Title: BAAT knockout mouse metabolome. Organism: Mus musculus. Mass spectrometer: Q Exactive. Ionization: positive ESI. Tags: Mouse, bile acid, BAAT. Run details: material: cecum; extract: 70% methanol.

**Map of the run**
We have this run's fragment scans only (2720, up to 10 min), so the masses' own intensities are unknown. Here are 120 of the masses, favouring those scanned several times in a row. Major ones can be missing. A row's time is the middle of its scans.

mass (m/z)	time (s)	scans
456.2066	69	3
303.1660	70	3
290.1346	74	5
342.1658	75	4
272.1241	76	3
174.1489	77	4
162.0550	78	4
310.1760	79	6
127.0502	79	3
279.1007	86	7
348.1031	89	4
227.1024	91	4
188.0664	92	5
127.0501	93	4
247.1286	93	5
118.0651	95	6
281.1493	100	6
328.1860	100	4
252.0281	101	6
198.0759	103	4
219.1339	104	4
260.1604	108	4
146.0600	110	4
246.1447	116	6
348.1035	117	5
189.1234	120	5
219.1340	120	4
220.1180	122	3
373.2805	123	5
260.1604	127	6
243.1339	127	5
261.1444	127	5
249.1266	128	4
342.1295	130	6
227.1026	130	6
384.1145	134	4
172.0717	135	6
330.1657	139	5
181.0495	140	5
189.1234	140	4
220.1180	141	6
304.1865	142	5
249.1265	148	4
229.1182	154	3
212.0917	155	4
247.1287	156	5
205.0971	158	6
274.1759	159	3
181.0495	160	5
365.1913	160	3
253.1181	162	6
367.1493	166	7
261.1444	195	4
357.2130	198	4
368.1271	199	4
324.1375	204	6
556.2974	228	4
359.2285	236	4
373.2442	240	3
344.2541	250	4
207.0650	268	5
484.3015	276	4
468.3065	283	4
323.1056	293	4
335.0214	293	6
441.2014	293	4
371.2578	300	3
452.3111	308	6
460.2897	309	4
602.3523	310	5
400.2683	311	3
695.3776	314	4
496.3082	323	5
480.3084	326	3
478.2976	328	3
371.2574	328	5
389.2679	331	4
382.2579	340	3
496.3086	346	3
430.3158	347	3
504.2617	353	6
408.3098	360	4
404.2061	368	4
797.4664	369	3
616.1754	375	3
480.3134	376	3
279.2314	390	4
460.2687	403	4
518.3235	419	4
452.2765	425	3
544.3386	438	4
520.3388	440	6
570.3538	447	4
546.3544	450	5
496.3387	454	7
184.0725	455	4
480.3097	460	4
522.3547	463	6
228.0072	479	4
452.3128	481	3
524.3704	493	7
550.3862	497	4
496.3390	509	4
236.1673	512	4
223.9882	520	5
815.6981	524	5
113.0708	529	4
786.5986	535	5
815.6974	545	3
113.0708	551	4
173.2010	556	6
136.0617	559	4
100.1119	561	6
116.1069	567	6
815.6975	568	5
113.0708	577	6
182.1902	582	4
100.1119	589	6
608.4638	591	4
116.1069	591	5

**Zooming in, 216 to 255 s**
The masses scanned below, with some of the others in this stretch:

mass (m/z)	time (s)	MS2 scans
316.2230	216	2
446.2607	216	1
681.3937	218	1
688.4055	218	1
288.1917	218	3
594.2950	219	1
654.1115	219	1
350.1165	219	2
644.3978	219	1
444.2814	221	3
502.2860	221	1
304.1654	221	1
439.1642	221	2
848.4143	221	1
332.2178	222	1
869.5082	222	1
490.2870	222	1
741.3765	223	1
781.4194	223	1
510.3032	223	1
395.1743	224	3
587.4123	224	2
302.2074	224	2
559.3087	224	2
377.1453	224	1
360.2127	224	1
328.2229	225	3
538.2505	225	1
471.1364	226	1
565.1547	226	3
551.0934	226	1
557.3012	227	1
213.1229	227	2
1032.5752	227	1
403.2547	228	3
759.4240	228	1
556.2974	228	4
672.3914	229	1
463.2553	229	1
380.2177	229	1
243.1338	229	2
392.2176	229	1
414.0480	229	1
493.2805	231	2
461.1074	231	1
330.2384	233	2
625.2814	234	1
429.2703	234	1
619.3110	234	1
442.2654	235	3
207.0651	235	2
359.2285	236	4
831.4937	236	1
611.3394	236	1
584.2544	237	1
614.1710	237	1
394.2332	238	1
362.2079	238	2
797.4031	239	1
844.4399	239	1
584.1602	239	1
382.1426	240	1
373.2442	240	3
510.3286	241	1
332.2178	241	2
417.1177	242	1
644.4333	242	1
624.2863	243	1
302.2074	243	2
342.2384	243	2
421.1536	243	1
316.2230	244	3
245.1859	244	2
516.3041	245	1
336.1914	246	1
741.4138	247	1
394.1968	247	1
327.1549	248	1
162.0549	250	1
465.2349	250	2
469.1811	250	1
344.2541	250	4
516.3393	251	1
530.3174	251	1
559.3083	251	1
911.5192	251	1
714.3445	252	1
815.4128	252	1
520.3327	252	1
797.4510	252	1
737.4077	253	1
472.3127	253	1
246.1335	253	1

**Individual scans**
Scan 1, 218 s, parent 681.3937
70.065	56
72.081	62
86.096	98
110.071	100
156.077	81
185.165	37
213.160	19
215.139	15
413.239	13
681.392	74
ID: Small ions: 156.077 C6H10N3O2+, 110.071 C5H8N3+, 86.096 C5H12N+, 72.081 C4H10N+, 70.065 C4H8N+. Commonly read as 110.071 (histidine immonium), 86.096 (leucine or isoleucine immonium), 70.065 (proline immonium), though other structures fit.

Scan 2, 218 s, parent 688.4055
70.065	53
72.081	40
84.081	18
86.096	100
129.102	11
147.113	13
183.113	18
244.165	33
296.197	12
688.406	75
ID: Tentative composition C31H58N7O8S+.
Ranked candidates for C31H57N7O8S [M+H]+:
CCC(C)C(NC(=O)C(NC(=O)C(N)C(C)C)C(C)O)C(=O)NC(CCSC)C(=O)N1CCCC1C(=O)NC(CCCCN)C(=O)O 0.21
something else 0.79
Annotated peaks:
70.065 = C4H8N+
72.081 = C4H10N+
84.081 = C5H10N+
86.096 = C5H12N+
129.102 = C6H13N2O+
147.113 = C6H15N2O2+
183.113 = C9H15N2O2+
244.165 = C11H22N3O3+
296.197 = C15H26N3O3+
688.406 = C31H58N7O8S+ precursor

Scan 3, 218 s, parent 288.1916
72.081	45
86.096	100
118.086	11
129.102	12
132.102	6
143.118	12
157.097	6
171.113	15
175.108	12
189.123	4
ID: [M+H]+ of C13H25N3O4; a weak lead is Ile-Gly-Val, CCC(C)C(N)C(=O)NCC(=O)NC(C(=O)O)C(C)C or something close to it. Likely class: Polypeptides.
Annotated peaks:
72.081 = C4H10N+
86.096 = C5H12N+
118.086 = C5H12NO2+
129.102 = C6H13N2O+
132.102 = C6H14NO2+
143.118 = C7H15N2O+
157.097 = C7H13N2O2+
171.113 = C8H15N2O2+
175.108 = C7H15N2O3+
189.123 = C8H17N2O3+ loss of C5H9NO

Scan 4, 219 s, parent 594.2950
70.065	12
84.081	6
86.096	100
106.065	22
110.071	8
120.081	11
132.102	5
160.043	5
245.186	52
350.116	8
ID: Small ions: 120.081 C8H10N+, 110.071 C5H8N3+, 106.065 C7H8N+, 86.096 C5H12N+, 84.081 C5H10N+, 70.065 C4H8N+. Commonly read as 86.096 (leucine or isoleucine immonium), though other structures fit. Formula candidates: C36H40N3O5+ 0.34.

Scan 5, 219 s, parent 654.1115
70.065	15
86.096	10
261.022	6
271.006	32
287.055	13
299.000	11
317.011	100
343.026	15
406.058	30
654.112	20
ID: Small ions: 86.096 C5H12N+, 70.065 C4H8N+. Commonly read as 70.065 (proline immonium), though other structures fit.

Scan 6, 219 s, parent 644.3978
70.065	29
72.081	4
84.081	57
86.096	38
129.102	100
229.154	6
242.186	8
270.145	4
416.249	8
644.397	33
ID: Small ions: 129.102 C6H13N2O+, 86.096 C5H12N+, 84.081 C5H10N+, 70.065 C4H8N+. Commonly read as 86.096 (leucine or isoleucine immonium), 84.081 (lysine or pipecolate immonium), 70.065 (proline immonium), though other structures fit.

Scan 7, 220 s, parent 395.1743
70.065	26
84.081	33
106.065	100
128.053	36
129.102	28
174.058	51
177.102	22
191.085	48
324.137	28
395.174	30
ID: Ion C18H27N4O4S+, likely [M+H]+ of C18H26N4O4S; structure open. Likely class: Carboxylic acids and derivatives.
Ranked candidates for C18H26N4O4S [M+H]+:
CC(N)C(=O)NC(C(=O)NCC1NC(C(=O)O)C(C)(C)S1)c1ccccc1 (in silico) 0.19
something else 0.81
Annotated peaks:
70.065 = C4H8N+
84.081 = C5H10N+
106.065 = C7H8N+
128.053 = C6H10NS+
129.102 = C6H13N2O+
174.058 = C7H12NO2S+
177.102 = C10H13N2O+
324.137 = C15H22N3O3S+ loss of C3H5NO
395.174 = C18H27N4O4S+ precursor

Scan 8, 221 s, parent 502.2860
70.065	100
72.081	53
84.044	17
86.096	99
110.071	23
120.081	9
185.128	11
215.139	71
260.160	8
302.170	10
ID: Ion C22H40N5O8+, likely [M+H]+ of C22H39N5O8; structure open. Likely class: Polypeptides.
Annotated peaks:
70.065 = C4H8N+
72.081 = C4H10N+
84.044 = C4H6NO+
86.096 = C5H12N+
110.071 = C5H8N3+
120.081 = C8H10N+
185.128 = C9H17N2O2+
215.139 = C10H19N2O3+
260.160 = C11H22N3O4+
302.170 = C13H24N3O5+

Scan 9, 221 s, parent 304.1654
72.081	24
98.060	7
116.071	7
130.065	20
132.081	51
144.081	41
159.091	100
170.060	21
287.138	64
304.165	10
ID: Likely tryptophylvaline, CC(C)C(NC(=O)C(N)Cc1c[nH]c2ccccc12)C(=O)O or a close isomer (C16H21N3O3, [M+H]+). Likely class: Carboxylic acids and derivatives.
Annotated peaks:
72.081 = C4H10N+
98.060 = C5H8NO+
116.071 = C5H10NO2+
130.065 = C9H8N+
132.081 = C9H10N+
144.081 = C10H10N+
159.091 = C10H11N2+
170.060 = C11H8NO+
287.138 = C16H19N2O3+ loss of NH3
304.165 = C16H22N3O3+ precursor

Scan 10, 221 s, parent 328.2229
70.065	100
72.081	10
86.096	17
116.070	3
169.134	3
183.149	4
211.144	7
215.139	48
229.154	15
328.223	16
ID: Ion C16H30N3O4+, likely [M+H]+ of C16H29N3O4; structure open.
Ranked candidates for C16H29N3O4 [M+H]+:
Ile-Pro-Val, CCC(C)C(N)C(=O)N1CCCC1C(=O)NC(C(=O)O)C(C)C 0.28
Leu-Pro-Val, CC(C)CC(N)C(=O)N1CCCC1C(=O)NC(C(=O)O)C(C)C 0.10
CCC(C)C(NC(=O)C1CCCN1C(=O)C(N)C(C)C)C(=O)O 0.03
something else 0.59
Annotated peaks:
70.065 = C4H8N+
72.081 = C4H10N+
86.096 = C5H12N+
183.149 = C10H19N2O+
211.144 = C11H19N2O2+
215.139 = C10H19N2O3+
229.154 = C11H21N2O3+ loss of C5H9NO
328.223 = C16H30N3O4+ precursor

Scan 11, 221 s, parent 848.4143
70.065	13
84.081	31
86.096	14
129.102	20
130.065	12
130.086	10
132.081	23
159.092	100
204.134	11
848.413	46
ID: Tentative composition C38H58N9O13+.
Ranked candidates for C38H57N9O13 [M+H]+:
CC(C)CC(NC(=O)C(N)CCC(=O)O)C(=O)NC(CC(=O)O)C(=O)NC(CCCCN)C(=O)NC(Cc1c[nH]c2ccccc12)C(=O)NC(C)C(=O)NC(CO)C(=O)O 0.14
something else 0.86
Annotated peaks:
70.065 = C4H8N+
84.081 = C5H10N+
86.096 = C5H12N+
129.102 = C6H13N2O+
130.065 = C9H8N+
130.086 = C6H12NO2+
132.081 = C9H10N+
159.092 = C10H11N2+
204.134 = C8H18N3O3+
848.413 = C38H58N9O13+ precursor

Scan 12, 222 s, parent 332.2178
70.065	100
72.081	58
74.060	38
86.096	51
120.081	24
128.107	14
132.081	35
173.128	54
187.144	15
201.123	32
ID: Ion C15H30N3O5+, likely [M+H]+ of C15H29N3O5; structure open.
Ranked candidates for C15H29N3O5 [M+H]+:
Thr-Val-Leu, CC(C)CC(NC(=O)C(NC(=O)C(N)C(C)O)C(C)C)C(=O)O 0.20
Thr-Val-Ile, CCC(C)C(NC(=O)C(NC(=O)C(N)C(C)O)C(C)C)C(=O)O 0.14
something else 0.66
Annotated peaks:
70.065 = C4H8N+
72.081 = C4H10N+
74.060 = C3H8NO+
86.096 = C5H12N+
120.081 = C8H10N+
128.107 = C7H14NO+
132.081 = C9H10N+
173.128 = C8H17N2O2+
187.144 = C9H19N2O2+
201.123 = C9H17N2O3+

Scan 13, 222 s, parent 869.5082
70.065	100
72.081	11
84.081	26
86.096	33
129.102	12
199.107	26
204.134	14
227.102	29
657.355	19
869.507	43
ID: Ion C39H69N10O12+, likely [M+H]+ of C39H68N10O12; structure open.
Annotated peaks:
70.065 = C4H8N+
72.081 = C4H10N+
84.081 = C5H10N+
86.096 = C5H12N+
129.102 = C6H13N2O+
199.107 = C9H15N2O3+
204.134 = C8H18N3O3+
227.102 = C10H15N2O4+
657.355 = C28H49N8O10+
869.507 = C39H69N10O12+ precursor

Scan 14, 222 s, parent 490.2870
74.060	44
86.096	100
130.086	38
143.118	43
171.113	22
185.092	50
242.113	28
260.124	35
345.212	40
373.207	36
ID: Ion C21H40N5O8+, likely [M+H]+ of C21H39N5O8; structure open.
Annotated peaks:
74.060 = C3H8NO+
86.096 = C5H12N+
130.086 = C6H12NO2+
143.118 = C7H15N2O+
171.113 = C8H15N2O2+
185.092 = C8H13N2O3+
242.113 = C10H16N3O4+
260.124 = C10H18N3O5+
345.212 = C15H29N4O5+
373.207 = C16H29N4O6+

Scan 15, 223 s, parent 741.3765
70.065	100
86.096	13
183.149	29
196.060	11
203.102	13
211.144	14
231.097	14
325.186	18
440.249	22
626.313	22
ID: Tentative composition C32H53N8O12+.
Ranked candidates for C32H52N8O12 [M+H]+:
CC(C)CC(NC(=O)C1CCCN1C(=O)C(C)NC(=O)C(CCC(=O)O)NC(=O)C(N)C(C)O)C(=O)NC(CC(N)=O)C(=O)N1CCCC1C(=O)O (in silico) 0.12
something else 0.88
Annotated peaks:
70.065 = C4H8N+
86.096 = C5H12N+
183.149 = C10H19N2O+
196.060 = C9H10NO4+
203.102 = C8H15N2O4+
211.144 = C11H19N2O2+
231.097 = C9H15N2O5+
626.313 = C27H44N7O10+

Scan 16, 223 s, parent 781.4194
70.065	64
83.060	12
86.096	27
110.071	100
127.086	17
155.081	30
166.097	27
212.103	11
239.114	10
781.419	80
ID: Small ions: 166.097 C8H12N3O+, 155.081 C7H11N2O2+, 127.086 C6H11N2O+, 110.071 C5H8N3+, 86.096 C5H12N+, 83.060 C4H7N2+, 70.065 C4H8N+. Commonly read as 110.071 (histidine immonium), 86.096 (leucine or isoleucine immonium), 70.065 (proline immonium), though other structures fit.

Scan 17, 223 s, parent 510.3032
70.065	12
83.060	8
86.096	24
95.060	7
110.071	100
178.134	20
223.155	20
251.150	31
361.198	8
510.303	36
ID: Ion C23H40N7O6+, likely [M+H]+ of C23H39N7O6; structure open.
Annotated peaks:
70.065 = C4H8N+
83.060 = C4H7N2+
86.096 = C5H12N+
95.060 = C5H7N2+
110.071 = C5H8N3+
178.134 = C10H16N3+
223.155 = C11H19N4O+
361.198 = C17H25N6O3+
510.303 = C23H40N7O6+ precursor

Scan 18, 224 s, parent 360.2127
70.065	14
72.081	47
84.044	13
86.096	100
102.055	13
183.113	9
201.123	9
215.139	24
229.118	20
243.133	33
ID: Ion C16H30N3O6+, likely [M+H]+ of C16H29N3O6; structure open.
Ranked candidates for C16H29N3O6 [M+H]+:
Val-Glu-Ile, CCC(C)C(NC(=O)C(CCC(=O)O)NC(=O)C(N)C(C)C)C(=O)O 0.07
Glu-Val-Ile, CCC(C)C(NC(=O)C(NC(=O)C(N)CCC(=O)O)C(C)C)C(=O)O 0.03
something else 0.90
Annotated peaks:
70.065 = C4H8N+
72.081 = C4H10N+
84.044 = C4H6NO+
86.096 = C5H12N+
102.055 = C4H8NO2+
183.113 = C9H15N2O2+
201.123 = C9H17N2O3+
215.139 = C10H19N2O3+
229.118 = C10H17N2O4+
243.133 = C11H19N2O4+

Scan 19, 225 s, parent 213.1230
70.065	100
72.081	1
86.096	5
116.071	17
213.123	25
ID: [M+H]+ of C10H16N2O3; a weak lead is Pro-Pro, O=C(O)C1CCCN1C(=O)C1CCCN1 or something close to it. Likely class: Carboxylic acids and derivatives.
Annotated peaks:
70.065 = C4H8N+
86.096 = C5H12N+
116.071 = C5H10NO2+ loss of C5H7NO
213.123 = C10H17N2O3+ precursor

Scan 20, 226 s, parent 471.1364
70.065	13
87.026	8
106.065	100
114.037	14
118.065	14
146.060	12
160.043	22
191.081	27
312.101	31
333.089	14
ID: Ion C19H27N4O6S2+, likely [M+H]+ of C19H26N4O6S2; structure open.
Ranked candidates for C19H26N4O6S2 [M+H]+:
CC1(C)SC(C(NC(=O)C(N)c2ccccc2)C(=O)NC(CS)C(=O)O)NC1C(=O)O (in silico) 0.19
something else 0.81
Annotated peaks:
70.065 = C4H8N+
87.026 = C4H7S+
106.065 = C7H8N+
114.037 = C5H8NS+
118.065 = C8H8N+
146.060 = C9H8NO+
160.043 = C6H10NO2S+
191.081 = C10H11N2O2+
312.101 = C13H18N3O4S+

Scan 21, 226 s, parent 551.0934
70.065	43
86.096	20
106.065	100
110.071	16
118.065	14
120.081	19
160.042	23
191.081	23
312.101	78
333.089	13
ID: Small ions: 120.081 C8H10N+, 118.065 C8H8N+, 110.071 C5H8N3+, 106.065 C7H8N+, 86.096 C5H12N+, 70.065 C4H8N+. Commonly read as 120.081 (phenylalanine immonium), 110.071 (histidine immonium), 86.096 (leucine or isoleucine immonium), though other structures fit.

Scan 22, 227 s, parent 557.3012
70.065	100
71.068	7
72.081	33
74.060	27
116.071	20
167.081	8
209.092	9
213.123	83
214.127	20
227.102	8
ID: Ion C25H42N5O9+, likely [M+H]+ of C25H41N5O9; structure open. Likely class: Polypeptides. What was isolated is the M+1 isotope of that ion.

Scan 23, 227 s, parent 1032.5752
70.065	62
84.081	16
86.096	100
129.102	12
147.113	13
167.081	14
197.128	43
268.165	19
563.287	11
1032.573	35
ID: Small ions: 167.081 C8H11N2O2+, 147.113 C6H15N2O2+, 129.102 C6H13N2O+, 86.096 C5H12N+, 84.081 C5H10N+, 70.065 C4H8N+. Commonly read as 86.096 (leucine or isoleucine immonium), 84.081 (lysine or pipecolate immonium), 70.065 (proline immonium), though other structures fit.

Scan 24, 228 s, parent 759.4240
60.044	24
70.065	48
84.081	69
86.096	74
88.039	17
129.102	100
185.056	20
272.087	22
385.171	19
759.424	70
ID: Small ions: 129.102 C6H13N2O+, 88.039 C3H6NO2+, 86.096 C5H12N+, 84.081 C5H10N+, 70.065 C4H8N+, 60.044 C2H6NO+. Commonly read as 86.096 (leucine or isoleucine immonium), 84.081 (lysine or pipecolate immonium), 70.065 (proline immonium), though other structures fit.

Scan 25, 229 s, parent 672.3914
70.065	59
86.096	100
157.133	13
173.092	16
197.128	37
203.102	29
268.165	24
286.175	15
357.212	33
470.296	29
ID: Small ions: 173.092 C7H13N2O3+, 157.133 C8H17N2O+, 86.096 C5H12N+, 70.065 C4H8N+. Commonly read as 86.096 (leucine or isoleucine immonium), 70.065 (proline immonium), though other structures fit.

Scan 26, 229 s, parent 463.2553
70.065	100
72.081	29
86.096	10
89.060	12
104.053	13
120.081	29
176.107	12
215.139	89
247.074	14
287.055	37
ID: Tentative composition C23H35N4O6+.
Ranked candidates for C23H34N4O6 [M+H]+:
CC(C)C(NC(=O)C1CCCN1C(=O)C(Cc1ccccc1)NC(=O)C(N)CCO)C(=O)O (in silico) 0.06
CC(C)C(NC(=O)C1CCCN1C(=O)C(NC(=O)C(N)Cc1ccccc1)C(C)O)C(=O)O (in silico) 0.04
something else 0.90
Annotated peaks:
70.065 = C4H8N+
72.081 = C4H10N+
86.096 = C5H12N+
120.081 = C8H10N+
176.107 = C11H14NO+
215.139 = C10H19N2O3+
247.074 = C17H11O2+

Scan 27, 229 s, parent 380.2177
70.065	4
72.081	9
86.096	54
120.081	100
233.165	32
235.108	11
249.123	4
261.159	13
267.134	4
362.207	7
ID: Ion C19H30N3O5+, likely [M+H]+ of C19H29N3O5; structure open. Likely class: Polypeptides.
Ranked candidates for C19H29N3O5 [M+H]+:
Ile-Phe-Thr, CCC(C)C(N)C(=O)NC(Cc1ccccc1)C(=O)NC(C(=O)O)C(C)O 0.22
Leu-Phe-Thr, CC(C)CC(N)C(=O)NC(Cc1ccccc1)C(=O)NC(C(=O)O)C(C)O 0.19
something else 0.59
Annotated peaks:
72.081 = C4H10N+
86.096 = C5H12N+
120.081 = C8H10N+
233.165 = C14H21N2O+
235.108 = C12H15N2O3+
249.123 = C13H17N2O3+
261.159 = C15H21N2O2+
362.207 = C19H28N3O4+ loss of H2O

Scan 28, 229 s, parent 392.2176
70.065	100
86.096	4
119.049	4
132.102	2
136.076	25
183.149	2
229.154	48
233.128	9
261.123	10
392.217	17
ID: [M+H]+ of C20H29N3O5; a weak lead is Tyr-Pro-Ile, CCC(C)C(NC(=O)C1CCCN1C(=O)C(N)Cc1ccc(O)cc1)C(=O)O or something close to it.
Ranked candidates for C20H29N3O5 [M+H]+:
Tyr-Pro-Ile, CCC(C)C(NC(=O)C1CCCN1C(=O)C(N)Cc1ccc(O)cc1)C(=O)O 0.19
Tyr-Pro-Leu, CC(C)CC(NC(=O)C1CCCN1C(=O)C(N)Cc1ccc(O)cc1)C(=O)O 0.18
something else 0.63
Annotated peaks:
70.065 = C4H8N+
86.096 = C5H12N+
119.049 = C8H7O+
136.076 = C8H10NO+
229.154 = C11H21N2O3+
233.128 = C13H17N2O2+
261.123 = C14H17N2O3+
392.217 = C20H30N3O5+ precursor

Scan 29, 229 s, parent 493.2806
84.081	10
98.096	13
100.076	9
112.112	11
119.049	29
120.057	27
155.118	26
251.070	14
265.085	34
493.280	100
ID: Ion C28H37N4O4+, likely [M+H]+ of C28H36N4O4; structure open.
Ranked candidates for C28H36N4O4 [M+H]+:
O=C1C2c3cc(ccc3OC2c2ccc(O)cc2)C2CC(O)=NCCCN1CCCCNCCCN2 0.24
O=C1CC2NCCCNCCCCN(CCCN1)C(=O)C=Cc1ccc(O)c(c1)Oc1ccc2cc1 0.20
O=C1CC2NCCCNCCCCN(CCCN1)C(=O)C1c3c(cccc32)OC1c1ccc(O)cc1 0.06
O=C1CC2NCCCCNCCCN(CCCN1)C(=O)C1c3cc2ccc3OC1c1ccc(O)cc1 0.03
something else 0.47
Annotated peaks:
84.081 = C5H10N+
98.096 = C6H12N+
100.076 = C5H10NO+
112.112 = C7H14N+
119.049 = C8H7O+
120.057 = C8H8O+•
155.118 = C8H15N2O+
251.070 = C16H11O3+
265.085 = C17H13O3+
493.280 = C28H37N4O4+ precursor

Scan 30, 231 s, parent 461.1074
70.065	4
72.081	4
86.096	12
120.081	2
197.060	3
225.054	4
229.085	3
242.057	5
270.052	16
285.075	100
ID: Neutral losses: C6H8O6 to 285.075. Small ions: 86.096 C5H12N+.

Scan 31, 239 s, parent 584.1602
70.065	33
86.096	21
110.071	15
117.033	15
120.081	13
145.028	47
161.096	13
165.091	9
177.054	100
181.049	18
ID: Tentative composition C25H30NO15+.
Annotated peaks:
117.033 = C8H5O+
145.028 = C9H5O2+
161.096 = C11H13O+
165.091 = C10H13O2+
177.054 = C10H9O3+
181.049 = C9H9O4+

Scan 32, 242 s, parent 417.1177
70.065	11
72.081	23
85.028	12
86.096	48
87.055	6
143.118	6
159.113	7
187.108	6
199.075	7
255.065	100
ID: Neutral losses: C6H10O5 to 255.065. Small ions: 159.113 C7H15N2O2+, 143.118 C7H15N2O+, 87.055 C3H7N2O+, 86.096 C5H12N+, 85.028 C4H5O2+, 72.081 C4H10N+, 70.065 C4H8N+. Commonly read as 86.096 (leucine or isoleucine immonium), though other structures fit. Formula candidates: C14H21N6O7S+ 0.26.

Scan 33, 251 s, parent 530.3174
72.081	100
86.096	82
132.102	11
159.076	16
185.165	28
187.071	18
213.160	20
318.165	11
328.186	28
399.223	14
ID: Ion C24H44N5O8+, likely [M+H]+ of C24H43N5O8; structure open.
Annotated peaks:
72.081 = C4H10N+
86.096 = C5H12N+
132.102 = C6H14NO2+
159.076 = C6H11N2O3+
185.165 = C10H21N2O+
187.071 = C7H11N2O4+
213.160 = C11H21N2O2+
318.165 = C13H24N3O6+
328.186 = C15H26N3O5+
399.223 = C18H31N4O6+

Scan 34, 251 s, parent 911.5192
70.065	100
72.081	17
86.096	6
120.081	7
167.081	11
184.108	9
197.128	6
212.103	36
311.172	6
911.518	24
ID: Small ions: 167.081 C8H11N2O2+, 120.081 C8H10N+, 86.096 C5H12N+, 72.081 C4H10N+, 70.065 C4H8N+. Commonly read as 70.065 (proline immonium), though other structures fit.

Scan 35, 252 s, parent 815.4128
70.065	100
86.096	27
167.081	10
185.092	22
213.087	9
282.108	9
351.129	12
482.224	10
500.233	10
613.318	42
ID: Tentative composition C35H59N8O14+. Another ion of the same compound would help confirm this.
Annotated peaks:
70.065 = C4H8N+
86.096 = C5H12N+
167.081 = C8H11N2O2+
185.092 = C8H13N2O3+
213.087 = C9H13N2O4+

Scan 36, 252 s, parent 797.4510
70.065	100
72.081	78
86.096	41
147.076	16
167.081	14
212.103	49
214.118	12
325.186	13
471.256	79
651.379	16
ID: Ion C35H61N10O11+, likely [M+H]+ of C35H60N10O11; structure open. Likely class: Polypeptides.
Annotated peaks:
70.065 = C4H8N+
72.081 = C4H10N+
86.096 = C5H12N+
147.076 = C5H11N2O3+
167.081 = C8H11N2O2+
212.103 = C9H14N3O3+
214.118 = C9H16N3O3+

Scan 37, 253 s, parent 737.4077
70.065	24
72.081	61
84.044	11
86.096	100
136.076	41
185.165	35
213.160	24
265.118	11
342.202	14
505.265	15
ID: Ion C35H57N6O11+, likely [M+H]+ of C35H56N6O11; structure open.
Annotated peaks:
70.065 = C4H8N+
72.081 = C4H10N+
84.044 = C4H6NO+
86.096 = C5H12N+
136.076 = C8H10NO+
185.165 = C10H21N2O+
213.160 = C11H21N2O2+
342.202 = C16H28N3O5+

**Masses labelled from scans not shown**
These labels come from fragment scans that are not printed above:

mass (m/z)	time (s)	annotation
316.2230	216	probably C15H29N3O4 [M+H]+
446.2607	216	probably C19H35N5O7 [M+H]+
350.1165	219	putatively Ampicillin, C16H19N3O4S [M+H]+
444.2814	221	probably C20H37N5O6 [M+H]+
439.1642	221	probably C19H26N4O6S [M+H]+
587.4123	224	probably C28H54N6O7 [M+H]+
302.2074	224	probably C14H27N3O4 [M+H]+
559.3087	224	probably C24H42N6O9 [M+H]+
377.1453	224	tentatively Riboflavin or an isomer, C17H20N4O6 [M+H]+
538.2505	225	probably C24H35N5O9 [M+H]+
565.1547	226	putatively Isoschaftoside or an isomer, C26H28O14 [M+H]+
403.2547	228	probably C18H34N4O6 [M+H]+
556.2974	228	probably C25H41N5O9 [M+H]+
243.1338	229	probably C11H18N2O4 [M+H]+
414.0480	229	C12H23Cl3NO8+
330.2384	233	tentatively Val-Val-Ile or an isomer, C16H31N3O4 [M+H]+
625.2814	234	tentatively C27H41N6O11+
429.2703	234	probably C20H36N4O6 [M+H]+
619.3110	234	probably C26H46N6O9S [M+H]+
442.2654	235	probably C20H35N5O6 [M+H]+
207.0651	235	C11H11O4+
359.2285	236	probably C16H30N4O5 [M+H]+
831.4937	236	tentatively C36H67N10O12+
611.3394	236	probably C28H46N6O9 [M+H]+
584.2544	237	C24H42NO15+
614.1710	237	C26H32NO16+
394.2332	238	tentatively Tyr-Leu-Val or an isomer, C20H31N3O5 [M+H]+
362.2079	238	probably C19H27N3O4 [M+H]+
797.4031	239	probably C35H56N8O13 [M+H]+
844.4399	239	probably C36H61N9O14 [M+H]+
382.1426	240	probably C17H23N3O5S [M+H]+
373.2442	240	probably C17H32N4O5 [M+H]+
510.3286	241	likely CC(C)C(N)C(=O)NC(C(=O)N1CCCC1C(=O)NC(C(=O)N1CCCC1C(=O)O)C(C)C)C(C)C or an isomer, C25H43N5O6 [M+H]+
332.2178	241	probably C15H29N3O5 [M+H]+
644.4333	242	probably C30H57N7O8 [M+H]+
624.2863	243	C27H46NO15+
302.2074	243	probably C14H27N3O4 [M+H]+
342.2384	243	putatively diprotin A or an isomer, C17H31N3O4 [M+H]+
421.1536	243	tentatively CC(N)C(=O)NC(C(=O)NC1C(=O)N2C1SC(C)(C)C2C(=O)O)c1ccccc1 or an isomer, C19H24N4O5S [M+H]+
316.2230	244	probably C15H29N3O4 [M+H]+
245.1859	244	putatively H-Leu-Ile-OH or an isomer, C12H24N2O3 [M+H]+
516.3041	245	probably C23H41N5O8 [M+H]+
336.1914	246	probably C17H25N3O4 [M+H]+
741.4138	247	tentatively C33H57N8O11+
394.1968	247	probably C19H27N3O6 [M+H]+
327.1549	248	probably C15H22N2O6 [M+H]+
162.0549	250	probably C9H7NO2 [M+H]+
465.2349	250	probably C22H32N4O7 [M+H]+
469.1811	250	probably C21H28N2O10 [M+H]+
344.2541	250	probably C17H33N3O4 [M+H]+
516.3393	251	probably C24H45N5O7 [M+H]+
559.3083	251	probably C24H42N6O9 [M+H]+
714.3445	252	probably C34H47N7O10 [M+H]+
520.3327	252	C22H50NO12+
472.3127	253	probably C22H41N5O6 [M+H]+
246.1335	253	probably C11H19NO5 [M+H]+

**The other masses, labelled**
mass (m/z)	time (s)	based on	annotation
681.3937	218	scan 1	unknown
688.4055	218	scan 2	tentatively C31H58N7O8S+
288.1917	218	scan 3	tentatively Ile-Gly-Val or an isomer, C13H25N3O4 [M+H]+
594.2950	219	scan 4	unknown
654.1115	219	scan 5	unknown
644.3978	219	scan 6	unknown
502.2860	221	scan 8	probably C22H39N5O8 [M+H]+
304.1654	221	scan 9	likely tryptophylvaline or an isomer, C16H21N3O3 [M+H]+
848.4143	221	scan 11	tentatively C38H58N9O13+
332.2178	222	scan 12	probably C15H29N3O5 [M+H]+
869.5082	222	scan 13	probably C39H68N10O12 [M+H]+
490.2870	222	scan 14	probably C21H39N5O8 [M+H]+
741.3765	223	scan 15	tentatively C32H53N8O12+
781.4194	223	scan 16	unknown
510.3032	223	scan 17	probably C23H39N7O6 [M+H]+
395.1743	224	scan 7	probably C18H26N4O4S [M+H]+
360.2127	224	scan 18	probably C16H29N3O6 [M+H]+
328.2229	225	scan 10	probably C16H29N3O4 [M+H]+
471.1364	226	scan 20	probably C19H26N4O6S2 [M+H]+
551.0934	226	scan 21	unknown
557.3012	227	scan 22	perhaps an isotope peak of C25H42N5O9+
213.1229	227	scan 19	tentatively Pro-Pro or an isomer, C10H16N2O3 [M+H]+
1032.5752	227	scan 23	unknown
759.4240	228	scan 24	unknown
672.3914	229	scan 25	unknown
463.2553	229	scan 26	tentatively C23H35N4O6+
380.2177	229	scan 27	probably C19H29N3O5 [M+H]+
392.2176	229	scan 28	tentatively Tyr-Pro-Ile or an isomer, C20H29N3O5 [M+H]+
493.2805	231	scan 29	probably C28H36N4O4 [M+H]+
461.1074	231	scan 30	unknown
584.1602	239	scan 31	tentatively C25H30NO15+
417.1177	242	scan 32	unknown
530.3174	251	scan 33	probably C24H43N5O8 [M+H]+
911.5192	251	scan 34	unknown
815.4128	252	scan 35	tentatively C35H59N8O14+
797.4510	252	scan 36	probably C35H60N10O11 [M+H]+
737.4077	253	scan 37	probably C35H56N6O11 [M+H]+